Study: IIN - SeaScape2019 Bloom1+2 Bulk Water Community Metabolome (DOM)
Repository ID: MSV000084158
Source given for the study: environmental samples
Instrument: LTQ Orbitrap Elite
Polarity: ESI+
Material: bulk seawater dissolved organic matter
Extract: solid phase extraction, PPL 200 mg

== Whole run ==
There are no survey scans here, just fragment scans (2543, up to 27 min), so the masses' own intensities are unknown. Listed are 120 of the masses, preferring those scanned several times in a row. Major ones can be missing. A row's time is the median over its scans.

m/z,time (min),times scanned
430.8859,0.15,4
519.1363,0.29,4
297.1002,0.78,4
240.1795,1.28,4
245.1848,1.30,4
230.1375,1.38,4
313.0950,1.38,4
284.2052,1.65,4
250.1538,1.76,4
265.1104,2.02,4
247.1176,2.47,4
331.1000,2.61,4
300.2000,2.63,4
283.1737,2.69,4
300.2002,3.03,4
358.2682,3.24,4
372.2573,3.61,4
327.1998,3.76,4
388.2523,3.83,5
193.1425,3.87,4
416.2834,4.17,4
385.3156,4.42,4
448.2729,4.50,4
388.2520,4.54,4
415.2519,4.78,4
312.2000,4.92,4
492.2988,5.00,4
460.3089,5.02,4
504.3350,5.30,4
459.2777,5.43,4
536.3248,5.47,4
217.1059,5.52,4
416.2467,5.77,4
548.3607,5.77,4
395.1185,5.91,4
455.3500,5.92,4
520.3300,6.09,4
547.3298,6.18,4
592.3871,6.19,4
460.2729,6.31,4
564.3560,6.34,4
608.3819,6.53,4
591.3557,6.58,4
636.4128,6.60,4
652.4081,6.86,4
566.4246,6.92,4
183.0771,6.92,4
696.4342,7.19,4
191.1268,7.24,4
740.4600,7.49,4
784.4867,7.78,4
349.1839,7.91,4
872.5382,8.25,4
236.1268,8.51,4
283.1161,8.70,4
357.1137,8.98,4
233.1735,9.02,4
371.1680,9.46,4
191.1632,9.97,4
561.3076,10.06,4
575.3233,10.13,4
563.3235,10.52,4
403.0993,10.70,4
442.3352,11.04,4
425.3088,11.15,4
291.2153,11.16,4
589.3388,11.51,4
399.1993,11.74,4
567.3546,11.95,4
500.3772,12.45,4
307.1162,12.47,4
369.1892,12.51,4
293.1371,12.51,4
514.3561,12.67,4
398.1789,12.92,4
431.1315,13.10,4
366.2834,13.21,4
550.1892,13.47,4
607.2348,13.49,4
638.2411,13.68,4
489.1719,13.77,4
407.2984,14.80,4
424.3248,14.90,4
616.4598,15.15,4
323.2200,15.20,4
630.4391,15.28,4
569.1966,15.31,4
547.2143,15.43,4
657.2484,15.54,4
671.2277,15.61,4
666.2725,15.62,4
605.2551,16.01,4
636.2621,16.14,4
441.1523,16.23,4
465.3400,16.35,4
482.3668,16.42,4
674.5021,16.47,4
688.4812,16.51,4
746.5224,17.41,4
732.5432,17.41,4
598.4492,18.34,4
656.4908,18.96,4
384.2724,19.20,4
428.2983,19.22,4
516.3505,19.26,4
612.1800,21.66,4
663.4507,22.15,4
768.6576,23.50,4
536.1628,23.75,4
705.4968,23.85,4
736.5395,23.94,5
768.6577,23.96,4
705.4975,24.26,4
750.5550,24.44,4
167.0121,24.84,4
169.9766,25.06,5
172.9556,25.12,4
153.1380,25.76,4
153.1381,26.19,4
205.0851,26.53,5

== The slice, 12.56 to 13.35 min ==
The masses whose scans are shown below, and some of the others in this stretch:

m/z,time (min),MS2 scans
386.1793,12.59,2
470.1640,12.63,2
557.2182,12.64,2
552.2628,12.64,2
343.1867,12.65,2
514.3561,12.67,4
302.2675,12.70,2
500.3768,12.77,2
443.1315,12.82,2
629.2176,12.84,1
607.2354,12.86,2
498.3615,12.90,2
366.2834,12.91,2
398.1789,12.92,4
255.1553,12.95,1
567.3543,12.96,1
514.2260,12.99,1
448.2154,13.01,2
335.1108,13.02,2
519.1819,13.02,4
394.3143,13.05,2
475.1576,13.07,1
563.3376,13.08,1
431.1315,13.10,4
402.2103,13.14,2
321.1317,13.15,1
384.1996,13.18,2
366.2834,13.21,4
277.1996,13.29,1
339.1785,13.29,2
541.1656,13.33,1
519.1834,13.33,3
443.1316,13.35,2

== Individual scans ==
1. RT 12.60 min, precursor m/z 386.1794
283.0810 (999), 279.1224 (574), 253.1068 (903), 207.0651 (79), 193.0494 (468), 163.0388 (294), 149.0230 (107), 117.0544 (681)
C18H28NO8+; most likely C18H24O8 as [M+NH4]+. No structure assigned. Estimated probability 0.97.
Peak assignments:
  283.0810 C13H15O7+
  279.1224 C15H19O5+
  253.1068 C13H17O5+
  207.0651 C11H11O4+
  193.0494 C10H9O4+
  163.0388 C9H7O3+
  149.0230 C8H5O3+
  117.0544 C5H9O3+

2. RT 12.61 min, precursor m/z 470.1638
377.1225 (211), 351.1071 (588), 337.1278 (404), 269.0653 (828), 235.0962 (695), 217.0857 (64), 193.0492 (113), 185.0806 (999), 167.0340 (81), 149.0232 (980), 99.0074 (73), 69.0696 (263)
C21H28NO11+; most likely C21H24O11 as [M+NH4]+. No structure assigned. Estimated probability 0.98.
Peak assignments:
  377.1225 C19H21O8+ (C2H7NO3 lost)
  351.1071 C17H19O8+
  337.1278 C17H21O7+
  269.0653 C12H13O7+
  235.0962 C13H15O4+
  217.0857 C13H13O3+
  193.0492 C10H9O4+
  185.0806 C9H13O4+
  167.0340 C8H7O4+
  149.0232 C8H5O3+
  99.0074 C4H3O3+
  69.0696 C5H9+

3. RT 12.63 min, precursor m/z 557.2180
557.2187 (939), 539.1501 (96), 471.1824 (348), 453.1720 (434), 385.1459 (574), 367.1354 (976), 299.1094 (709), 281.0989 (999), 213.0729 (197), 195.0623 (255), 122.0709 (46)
[M+Na]+ of C24H38O13, probably CC(O)CC(=O)OC(C)CC(=O)OC(C)CC(=O)OC(C)CC(=O)OC(C)CC(=O)OC(C)CC(=O)O. Estimated probability 0.79.
Peak assignments:
  557.2187 C24H38NaO13+ (precursor)
  471.1824 C20H32NaO11+ (C4H6O2 lost)
  453.1720 C20H30NaO10+
  385.1459 C16H26NaO9+
  367.1354 C16H24NaO8+
  299.1094 C12H20NaO7+
  281.0989 C12H18NaO6+
  213.0729 C8H14NaO5+
  195.0623 C8H12NaO4+
Chance of each structure for C24H38O13 [M+Na]+:
  CC(O)CC(=O)OC(C)CC(=O)OC(C)CC(=O)OC(C)CC(=O)OC(C)CC(=O)OC(C)CC(=O)O: 79%
  none of these: 21%

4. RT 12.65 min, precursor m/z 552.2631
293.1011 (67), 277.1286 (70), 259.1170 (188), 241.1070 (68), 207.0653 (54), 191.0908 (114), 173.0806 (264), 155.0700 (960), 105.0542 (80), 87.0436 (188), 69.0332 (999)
Elutes with scan 3, and the two masses fit one molecule, C24H38O13, as [M+Na]+ there and [M+NH4]+ here. [M+NH4]+ of C24H38O13, probably CC(O)CC(=O)OC(C)CC(=O)OC(C)CC(=O)OC(C)CC(=O)OC(C)CC(=O)OC(C)CC(=O)O. Estimated probability 0.78. Class: Carboxylic acids and derivatives.
Peak assignments:
  293.1011 C15H17O6+
  259.1170 C12H19O6+
  241.1070 C12H17O5+
  207.0653 C11H11O4+
  191.0908 C8H15O5+
  173.0806 C8H13O4+
  155.0700 C8H11O3+
  105.0542 C4H9O3+
  87.0436 C4H7O2+
  69.0332 C4H5O+
Chance of each structure for C24H38O13 [M+NH4]+:
  CC(O)CC(=O)OC(C)CC(=O)OC(C)CC(=O)OC(C)CC(=O)OC(C)CC(=O)OC(C)CC(=O)O: 78%
  none of these: 22%

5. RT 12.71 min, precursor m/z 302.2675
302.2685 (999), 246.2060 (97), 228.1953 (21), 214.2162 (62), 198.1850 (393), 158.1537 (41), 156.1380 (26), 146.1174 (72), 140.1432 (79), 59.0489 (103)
Ion formula C17H36NO3+; adduct and structure open. Estimated probability 0.93.
Peak assignments:
  302.2685 C17H36NO3+ (precursor)
  246.2060 C13H28NO3+ (C4H8 lost)
  228.1953 C13H26NO2+ (C4H10O lost)
  214.2162 C13H28NO+ (C4H8O2 lost)
  198.1850 C12H24NO+
  158.1537 C9H20NO+
  156.1380 C9H18NO+
  146.1174 C7H16NO2+
  140.1432 C9H18N+
  59.0489 C3H7O+

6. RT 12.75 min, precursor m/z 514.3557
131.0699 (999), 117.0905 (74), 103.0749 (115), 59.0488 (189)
C24H52NO10+; most likely C24H48O10 as [M+NH4]+. No structure assigned. Estimated probability 0.98.
Peak assignments:
  131.0699 C6H11O3+
  117.0905 C6H13O2+
  103.0749 C5H11O2+
  59.0488 C3H7O+
Chance of each structure for C24H48O10 [M+NH4]+:
  CC(O)COC(C)COC(C)COC(C)COC(C)COC(C)COC(C)COC(C)C(=O)O (in silico): 16%
  CC(O)COC(C)COC(C)COC(C)C(=O)OC(C)COC(C)COC(C)COC(C)CO: 8%
  CC(O)COC(C)COC(C)COC(C)COC(C)COC(C)COC(C)COCCC(=O)O: 4%
  none of these: 72%

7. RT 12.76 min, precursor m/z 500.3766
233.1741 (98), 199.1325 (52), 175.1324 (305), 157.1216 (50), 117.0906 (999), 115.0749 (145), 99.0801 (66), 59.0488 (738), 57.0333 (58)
[M+NH4]+ of C24H50O9, probably PPG (8), CC(O)COC(C)COC(C)COC(C)COC(C)COC(C)COC(C)COC(C)CO. Estimated probability 0.71.
Peak assignments:
  233.1741 C12H25O4+
  199.1325 C11H19O3+
  175.1324 C9H19O3+
  157.1216 C9H17O2+
  117.0906 C6H13O2+
  115.0749 C6H11O2+
  99.0801 C6H11O+
  59.0488 C3H7O+
  57.0333 C3H5O+
Chance of each structure for C24H50O9 [M+NH4]+:
  PPG (8), CC(O)COC(C)COC(C)COC(C)COC(C)COC(C)COC(C)COC(C)CO: 71%
  CC(O)COC(C)COC(C)COC(C)COCC(C)OCC(C)OCC(C)OCC(C)O: 6%
  none of these: 23%

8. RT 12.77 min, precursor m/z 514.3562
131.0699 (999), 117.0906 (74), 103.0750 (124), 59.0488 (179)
C24H52NO10+; most likely C24H48O10 as [M+NH4]+. No structure assigned. Estimated probability 0.98.
Peak assignments:
  131.0699 C6H11O3+
  117.0906 C6H13O2+
  103.0750 C5H11O2+
  59.0488 C3H7O+
Chance of each structure for C24H48O10 [M+NH4]+:
  CC(O)COC(C)COC(C)COC(C)COC(C)COC(C)COC(C)COC(C)C(=O)O (in silico): 16%
  CC(O)COC(C)COC(C)COC(C)C(=O)OC(C)COC(C)COC(C)COC(C)CO: 8%
  CC(O)COC(C)COC(C)COC(C)COC(C)COC(C)COC(C)COCCC(=O)O: 4%
  none of these: 72%

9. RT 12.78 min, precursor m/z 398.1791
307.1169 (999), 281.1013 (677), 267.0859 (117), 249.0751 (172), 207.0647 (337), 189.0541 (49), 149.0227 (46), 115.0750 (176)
C19H28NO8+; most likely C19H24O8 as [M+NH4]+. No structure assigned. Estimated probability 0.97.
Peak assignments:
  307.1169 C16H19O6+ (C3H9NO2 lost)
  281.1013 C14H17O6+
  267.0859 C13H15O6+
  249.0751 C13H13O5+
  207.0647 C11H11O4+
  189.0541 C11H9O3+
  149.0227 C8H5O3+
  115.0750 C6H11O2+

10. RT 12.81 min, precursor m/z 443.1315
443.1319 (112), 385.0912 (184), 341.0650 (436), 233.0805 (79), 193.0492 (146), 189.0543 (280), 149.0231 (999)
Tentative composition C23H23O9+. Estimated probability 0.90.
Peak assignments:
  443.1319 C23H23O9+ (precursor)
  385.0912 C20H17O8+ (C3H6O lost)
  341.0650 C18H13O7+
  233.0805 C13H13O4+
  193.0492 C10H9O4+
  189.0543 C11H9O3+
  149.0231 C8H5O3+

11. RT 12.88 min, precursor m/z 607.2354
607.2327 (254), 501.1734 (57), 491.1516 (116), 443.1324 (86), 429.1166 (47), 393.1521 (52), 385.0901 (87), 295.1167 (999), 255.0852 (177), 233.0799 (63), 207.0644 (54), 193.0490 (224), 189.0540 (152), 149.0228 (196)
Candidate ion formulas, none certain: C30H39O13+, score 0.89. If right, neutral C30H38O13, [M+H]+. Assuming C30H39O13+: assigned ions: 501.1734 C26H29O10+, 443.1324 C23H23O9+, 429.1166 C22H21O9+, 393.1521 C20H25O8+, 385.0901 C20H17O8+, 295.1167 C15H19O6+, 255.0852 C12H15O6+, 233.0799 C13H13O4+, 207.0644 C11H11O4+, 193.0490 C10H9O4+, 189.0540 C11H9O3+, 149.0228 C8H5O3+. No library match.

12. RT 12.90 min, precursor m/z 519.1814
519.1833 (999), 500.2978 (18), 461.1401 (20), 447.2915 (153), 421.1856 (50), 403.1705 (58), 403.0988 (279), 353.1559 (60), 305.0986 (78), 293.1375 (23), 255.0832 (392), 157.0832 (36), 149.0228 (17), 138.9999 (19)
C24H32NaO11+; most likely C24H32O11 as [M+Na]+. No structure assigned. This scan alone may not settle the call. Estimated probability 0.87.
Peak assignments:
  519.1833 C24H32NaO11+ (precursor)
  461.1401 C21H26NaO10+ (C3H6O lost)
  421.1856 C22H29O8+ (C2H3NaO3 lost)
  403.1705 C20H28NaO7+
  403.0988 C18H20NaO9+
  353.1559 C16H26NaO7+
  305.0986 C14H18NaO6+
  293.1375 C16H21O5+
  255.0832 C10H16NaO6+
  157.0832 C6H14NaO3+
  149.0228 C8H5O3+
  138.9999 C4H4NaO4+

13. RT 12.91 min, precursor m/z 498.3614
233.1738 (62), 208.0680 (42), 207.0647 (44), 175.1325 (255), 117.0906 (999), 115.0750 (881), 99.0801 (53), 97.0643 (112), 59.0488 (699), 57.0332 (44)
C24H52NO9+; most likely C24H48O9 as [M+NH4]+. No structure assigned. Estimated probability 0.87. Class: Organooxygen compounds.
Peak assignments:
  233.1738 C12H25O4+
  207.0647 C11H11O4+
  175.1325 C9H19O3+
  117.0906 C6H13O2+
  115.0750 C6H11O2+
  99.0801 C6H11O+
  97.0643 C6H9O+
  59.0488 C3H7O+
  57.0332 C3H5O+

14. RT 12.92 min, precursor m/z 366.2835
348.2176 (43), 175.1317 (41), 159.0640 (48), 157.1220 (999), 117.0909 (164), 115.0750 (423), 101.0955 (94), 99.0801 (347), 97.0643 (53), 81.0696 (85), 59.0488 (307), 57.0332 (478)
C18H40NO6+; most likely C18H36O6 as [M+NH4]+. No structure assigned. Estimated probability 0.96.
Peak assignments:
  175.1317 C9H19O3+
  159.0640 C7H11O4+
  157.1220 C9H17O2+
  117.0909 C6H13O2+
  115.0750 C6H11O2+
  101.0955 C6H13O+
  99.0801 C6H11O+
  97.0643 C6H9O+
  81.0696 C6H9+
  59.0488 C3H7O+
  57.0332 C3H5O+
Chance of each structure for C18H36O6 [M+NH4]+:
  C=CCOCC(C)OCC(C)OCC(C)OCC(C)OCC(C)O: 38%
  C=CCOC(C)COC(C)COC(C)COC(C)COC(C)CO: 17%
  CC1COC(C)COC(C)COC(C)COC(C)COC(C)CO1: 16%
  none of these: 29%

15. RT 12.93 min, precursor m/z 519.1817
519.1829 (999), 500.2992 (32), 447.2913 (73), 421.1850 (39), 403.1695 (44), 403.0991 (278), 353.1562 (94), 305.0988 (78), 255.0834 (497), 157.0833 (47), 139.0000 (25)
C24H32NaO11+; most likely C24H32O11 as [M+Na]+. No structure assigned. Estimated probability 0.91.
Peak assignments:
  519.1829 C24H32NaO11+ (precursor)
  421.1850 C22H29O8+ (C2H3NaO3 lost)
  403.0991 C18H20NaO9+
  353.1562 C16H26NaO7+
  305.0988 C14H18NaO6+
  255.0834 C10H16NaO6+
  157.0833 C6H14NaO3+
  139.0000 C4H4NaO4+

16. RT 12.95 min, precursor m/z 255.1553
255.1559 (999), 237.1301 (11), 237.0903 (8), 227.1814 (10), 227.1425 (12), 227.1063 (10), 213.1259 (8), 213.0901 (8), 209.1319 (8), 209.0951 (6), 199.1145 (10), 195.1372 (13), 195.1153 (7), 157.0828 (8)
Ion formula C12H24NaO4+; adduct and structure open. This ion alone may not settle the call.

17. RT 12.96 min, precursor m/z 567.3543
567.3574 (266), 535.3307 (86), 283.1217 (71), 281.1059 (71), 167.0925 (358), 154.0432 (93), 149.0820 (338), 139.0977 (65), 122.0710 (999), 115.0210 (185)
Tentative composition C29H51N4O5S+. Estimated probability 0.54.
Peak assignments:
  567.3574 C29H51N4O5S+ (precursor)
  535.3307 C28H47N4O4S+ (CH4O lost)
  167.0925 C7H11N4O+
  154.0432 C6H8N3S+
  149.0820 C7H9N4+
  139.0977 C6H11N4+
  122.0710 C6H8N3+
  115.0210 C5H7OS+

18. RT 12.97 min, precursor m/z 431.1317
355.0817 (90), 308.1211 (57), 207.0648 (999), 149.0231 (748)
C22H23O9+; most likely C22H22O9 as [M+H]+. No structure assigned. Estimated probability 0.85.
Peak assignments:
  207.0648 C11H11O4+
  149.0231 C8H5O3+

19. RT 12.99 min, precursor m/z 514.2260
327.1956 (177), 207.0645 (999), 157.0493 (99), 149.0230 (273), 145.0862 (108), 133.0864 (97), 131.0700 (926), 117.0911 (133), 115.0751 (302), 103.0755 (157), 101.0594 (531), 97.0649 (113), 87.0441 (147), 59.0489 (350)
Comes out with scan 12, and the two masses fit one molecule, C24H32O11, as [M+Na]+ there and [M+NH4]+ here. The ion is then C24H36NO11+.
Peak assignments:
  327.1956 C21H27O3+
  207.0645 C11H11O4+
  157.0493 C7H9O4+
  149.0230 C8H5O3+
  145.0862 C7H13O3+
  133.0864 C6H13O3+
  131.0700 C6H11O3+
  117.0911 C6H13O2+
  115.0751 C6H11O2+
  103.0755 C5H11O2+
  101.0594 C5H9O2+
  97.0649 C6H9O+
  87.0441 C4H7O2+
  59.0489 C3H7O+

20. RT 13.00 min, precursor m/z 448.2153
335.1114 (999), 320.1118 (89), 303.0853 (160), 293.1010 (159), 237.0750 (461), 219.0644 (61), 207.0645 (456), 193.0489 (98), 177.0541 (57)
Tentative composition C20H34NO10+. Estimated probability 0.53.
Peak assignments:
  335.1114 C17H19O7+
  237.0750 C12H13O5+
  219.0644 C12H11O4+
  207.0645 C11H11O4+
  193.0489 C10H9O4+
  177.0541 C10H9O3+

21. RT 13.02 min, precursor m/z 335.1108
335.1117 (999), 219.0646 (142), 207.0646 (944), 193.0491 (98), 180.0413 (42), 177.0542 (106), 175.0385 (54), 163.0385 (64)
Ion formula C17H19O7+; adduct and structure open. Estimated probability 0.99.
Peak assignments:
  335.1117 C17H19O7+ (precursor)
  219.0646 C12H11O4+
  207.0646 C11H11O4+
  193.0491 C10H9O4+
  177.0542 C10H9O3+
  175.0385 C10H7O3+
  163.0385 C9H7O3+

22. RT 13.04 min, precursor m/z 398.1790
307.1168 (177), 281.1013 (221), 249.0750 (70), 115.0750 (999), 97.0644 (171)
C19H28NO8+; most likely C19H24O8 as [M+NH4]+. No structure assigned. Estimated probability 0.95.
Peak assignments:
  307.1168 C16H19O6+ (C3H9NO2 lost)
  281.1013 C14H17O6+
  249.0750 C13H13O5+
  115.0750 C6H11O2+
  97.0644 C6H9O+

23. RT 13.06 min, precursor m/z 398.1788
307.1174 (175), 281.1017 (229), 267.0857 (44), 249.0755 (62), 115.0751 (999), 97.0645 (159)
C19H28NO8+; most likely C19H24O8 as [M+NH4]+. No structure assigned. Estimated probability 0.95.
Peak assignments:
  307.1174 C16H19O6+ (C3H9NO2 lost)
  281.1017 C14H17O6+
  267.0857 C13H15O6+
  249.0755 C13H13O5+
  115.0751 C6H11O2+
  97.0645 C6H9O+

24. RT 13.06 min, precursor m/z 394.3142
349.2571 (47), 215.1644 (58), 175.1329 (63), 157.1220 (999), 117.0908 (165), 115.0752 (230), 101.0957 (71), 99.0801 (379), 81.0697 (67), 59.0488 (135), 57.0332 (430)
C20H44NO6+; most likely C20H40O6 as [M+NH4]+. No structure assigned. Estimated probability 0.95.
Peak assignments:
  349.2571 C18H37O6+ (C2H7N lost)
  215.1644 C12H23O3+
  175.1329 C9H19O3+
  157.1220 C9H17O2+
  117.0908 C6H13O2+
  115.0752 C6H11O2+
  101.0957 C6H13O+
  99.0801 C6H11O+
  81.0697 C6H9+
  59.0488 C3H7O+
  57.0332 C3H5O+
Chance of each structure for C20H40O6 [M+NH4]+:
  C=CCOCC(C)OCC(C)OCC(C)OCC(C)OCC(C)OCC (in silico): 8%
  C=CCOC(C)COC(C)COC(C)COC(C)COC(C)COCC (in silico): 4%
  none of these: 88%

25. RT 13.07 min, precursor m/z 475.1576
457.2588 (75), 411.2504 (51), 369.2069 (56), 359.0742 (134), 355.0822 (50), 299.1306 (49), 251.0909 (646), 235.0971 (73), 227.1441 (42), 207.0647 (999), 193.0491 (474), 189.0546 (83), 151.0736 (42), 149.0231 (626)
Tentative composition C24H27O10+. Estimated probability 0.80.
Peak assignments:
  359.0742 C18H15O8+
  251.0909 C13H15O5+
  207.0647 C11H11O4+
  193.0491 C10H9O4+
  189.0546 C11H9O3+
  149.0231 C8H5O3+
Chance of each structure for C24H26O10 [M+H]+:
  CC(O)COC(=O)c1ccc(C(=O)OCCOC(=O)c2ccc(C(=O)OCC(C)O)cc2)cc1: 19%
  O=C(OCCCO)c1ccc(C(=O)OCCOC(=O)c2ccc(C(=O)OCCCO)cc2)cc1 (in silico): 3%
  none of these: 78%

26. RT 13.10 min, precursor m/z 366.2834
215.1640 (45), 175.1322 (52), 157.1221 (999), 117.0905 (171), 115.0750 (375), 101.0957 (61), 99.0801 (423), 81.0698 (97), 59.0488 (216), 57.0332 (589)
C18H40NO6+; most likely C18H36O6 as [M+NH4]+. No structure assigned. Estimated probability 0.96.
Peak assignments:
  175.1322 C9H19O3+
  157.1221 C9H17O2+
  117.0905 C6H13O2+
  115.0750 C6H11O2+
  101.0957 C6H13O+
  99.0801 C6H11O+
  81.0698 C6H9+
  59.0488 C3H7O+
  57.0332 C3H5O+
Chance of each structure for C18H36O6 [M+NH4]+:
  C=CCOCC(C)OCC(C)OCC(C)OCC(C)OCC(C)O: 38%
  C=CCOC(C)COC(C)COC(C)COC(C)COC(C)CO: 17%
  CC1COC(C)COC(C)COC(C)COC(C)COC(C)CO1: 16%
  none of these: 29%

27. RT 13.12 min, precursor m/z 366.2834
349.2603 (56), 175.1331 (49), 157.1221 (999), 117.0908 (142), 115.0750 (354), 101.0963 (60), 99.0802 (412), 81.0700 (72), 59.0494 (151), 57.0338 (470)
C18H40NO6+; most likely C18H36O6 as [M+NH4]+. No structure assigned. Estimated probability 0.97.
Peak assignments:
  175.1331 C9H19O3+
  157.1221 C9H17O2+
  117.0908 C6H13O2+
  115.0750 C6H11O2+
  101.0963 C6H13O+
  99.0802 C6H11O+
  81.0700 C6H9+
  59.0494 C3H7O+
  57.0338 C3H5O+
Chance of each structure for C18H36O6 [M+NH4]+:
  C=CCOCC(C)OCC(C)OCC(C)OCC(C)OCC(C)O: 38%
  C=CCOC(C)COC(C)COC(C)COC(C)COC(C)CO: 17%
  CC1COC(C)COC(C)COC(C)COC(C)COC(C)CO1: 16%
  none of these: 29%

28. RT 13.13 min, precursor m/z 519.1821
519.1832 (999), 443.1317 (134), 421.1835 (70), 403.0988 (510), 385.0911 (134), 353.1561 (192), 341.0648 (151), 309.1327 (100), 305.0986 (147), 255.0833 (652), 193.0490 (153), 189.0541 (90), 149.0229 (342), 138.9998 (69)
C24H32NaO11+; most likely C24H32O11 as [M+Na]+. No structure assigned. Estimated probability 0.92.
Peak assignments:
  519.1832 C24H32NaO11+ (precursor)
  421.1835 C22H29O8+ (C2H3NaO3 lost)
  403.0988 C18H20NaO9+
  353.1561 C16H26NaO7+
  309.1327 C16H21O6+
  305.0986 C14H18NaO6+
  255.0833 C10H16NaO6+
  193.0490 C10H9O4+
  189.0541 C11H9O3+
  149.0229 C8H5O3+
  138.9998 C4H4NaO4+

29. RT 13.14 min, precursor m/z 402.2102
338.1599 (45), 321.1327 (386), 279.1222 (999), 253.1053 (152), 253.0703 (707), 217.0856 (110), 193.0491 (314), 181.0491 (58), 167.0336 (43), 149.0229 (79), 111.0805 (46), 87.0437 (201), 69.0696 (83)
Tentative composition C19H32NO8+. Much of the strong signal is not assigned to this ion.

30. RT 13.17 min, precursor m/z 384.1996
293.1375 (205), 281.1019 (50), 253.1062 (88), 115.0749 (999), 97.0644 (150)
Ion formula C19H30NO7+; adduct and structure open. Estimated probability 0.97.
Peak assignments:
  293.1375 C16H21O5+ (C3H9NO2 lost)
  281.1019 C14H17O6+
  253.1062 C13H17O5+
  115.0749 C6H11O2+
  97.0644 C6H9O+

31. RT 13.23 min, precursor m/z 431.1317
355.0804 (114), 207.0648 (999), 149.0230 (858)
C22H23O9+; most likely C22H22O9 as [M+H]+. No structure assigned. Estimated probability 0.86.
Peak assignments:
  355.0804 C19H15O7+ (C3H8O2 lost)
  207.0648 C11H11O4+
  149.0230 C8H5O3+

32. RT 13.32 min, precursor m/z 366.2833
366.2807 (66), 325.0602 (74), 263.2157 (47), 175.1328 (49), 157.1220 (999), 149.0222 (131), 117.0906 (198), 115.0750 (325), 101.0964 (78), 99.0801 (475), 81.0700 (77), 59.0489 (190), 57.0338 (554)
C18H40NO6+; most likely C18H36O6 as [M+NH4]+. No structure assigned. Estimated probability 0.95.
Peak assignments:
  366.2807 C18H40NO6+ (precursor)
  175.1328 C9H19O3+
  157.1220 C9H17O2+
  117.0906 C6H13O2+
  115.0750 C6H11O2+
  101.0964 C6H13O+
  99.0801 C6H11O+
  81.0700 C6H9+
  59.0489 C3H7O+
  57.0338 C3H5O+
Chance of each structure for C18H36O6 [M+NH4]+:
  C=CCOCC(C)OCC(C)OCC(C)OCC(C)OCC(C)O: 38%
  C=CCOC(C)COC(C)COC(C)COC(C)COC(C)CO: 17%
  CC1COC(C)COC(C)COC(C)COC(C)COC(C)CO1: 16%
  none of these: 29%

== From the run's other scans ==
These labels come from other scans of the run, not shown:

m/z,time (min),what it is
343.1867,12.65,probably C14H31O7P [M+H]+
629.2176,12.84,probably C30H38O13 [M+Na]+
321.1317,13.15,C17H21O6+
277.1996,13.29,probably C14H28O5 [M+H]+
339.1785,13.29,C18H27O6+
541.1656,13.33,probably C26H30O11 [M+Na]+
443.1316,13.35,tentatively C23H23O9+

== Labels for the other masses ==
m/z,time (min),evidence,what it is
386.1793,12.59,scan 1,probably C18H24O8 [M+NH4]+
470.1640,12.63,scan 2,probably C21H24O11 [M+NH4]+
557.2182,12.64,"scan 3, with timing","probably [M+Na]+ of the molecule that gives 552.2628 (C24H38O13), usually a lab contaminant"
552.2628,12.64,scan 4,"likely CC(O)CC(=O)OC(C)CC(=O)OC(C)CC(=O)OC(C)CC(=O)OC(C)CC(=O)OC(C)CC(=O)O, C24H38O13 [M+NH4]+, usually a lab contaminant"
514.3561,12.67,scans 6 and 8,probably C24H48O10 [M+NH4]+
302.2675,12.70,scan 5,C17H36NO3+
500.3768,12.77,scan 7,"likely PPG (8), C24H50O9 [M+NH4]+, usually a lab contaminant"
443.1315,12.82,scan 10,tentatively C23H23O9+
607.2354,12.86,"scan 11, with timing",probably [M+H]+ of the molecule that gives 629.2176 (C30H38O13)
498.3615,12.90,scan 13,probably C24H48O9 [M+NH4]+
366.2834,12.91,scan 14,probably C18H36O6 [M+NH4]+
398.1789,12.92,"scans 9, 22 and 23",probably C19H24O8 [M+NH4]+
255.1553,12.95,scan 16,probably C12H24NaO4+
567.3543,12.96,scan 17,tentatively C29H51N4O5S+
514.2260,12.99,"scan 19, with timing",probably [M+NH4]+ of the molecule that gives 519.1819 (C24H32O11)
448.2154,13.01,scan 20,tentatively C20H34NO10+
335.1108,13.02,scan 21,C17H19O7+
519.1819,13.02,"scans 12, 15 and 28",probably C24H32O11 [M+Na]+
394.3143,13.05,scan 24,probably C20H40O6 [M+NH4]+
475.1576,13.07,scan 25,tentatively C24H27O10+
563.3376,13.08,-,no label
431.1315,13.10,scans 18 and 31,probably C22H22O9 [M+H]+
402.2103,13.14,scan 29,tentatively C19H32NO8+ (the spectrum may be mixed)
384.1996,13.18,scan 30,C19H30NO7+
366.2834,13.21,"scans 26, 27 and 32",probably C18H36O6 [M+NH4]+
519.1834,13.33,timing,probably [M+H]+ of the molecule that gives 541.1656 (C26H30O11)

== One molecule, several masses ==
- At 12.64 min, 2 masses probably come from one molecule, likely CC(O)CC(=O)OC(C)CC(=O)OC(C)CC(=O)OC(C)CC(=O)OC(C)CC(=O)OC(C)CC(=O)O (C24H38O13), usually a lab contaminant: 552.2628 [M+NH4]+ and 557.2182 [M+Na]+.
- At 12.84 min, 2 masses probably come from one molecule, C30H38O13: 629.2176 [M+Na]+ and 607.2354 [M+H]+.
- At 13.02 min, 2 masses probably come from one molecule, C24H32O11: 519.1819 [M+Na]+ and 514.2260 [M+NH4]+.
- At 13.33 min, 2 masses probably come from one molecule, C26H30O11: 541.1656 [M+Na]+ and 519.1834 [M+H]+.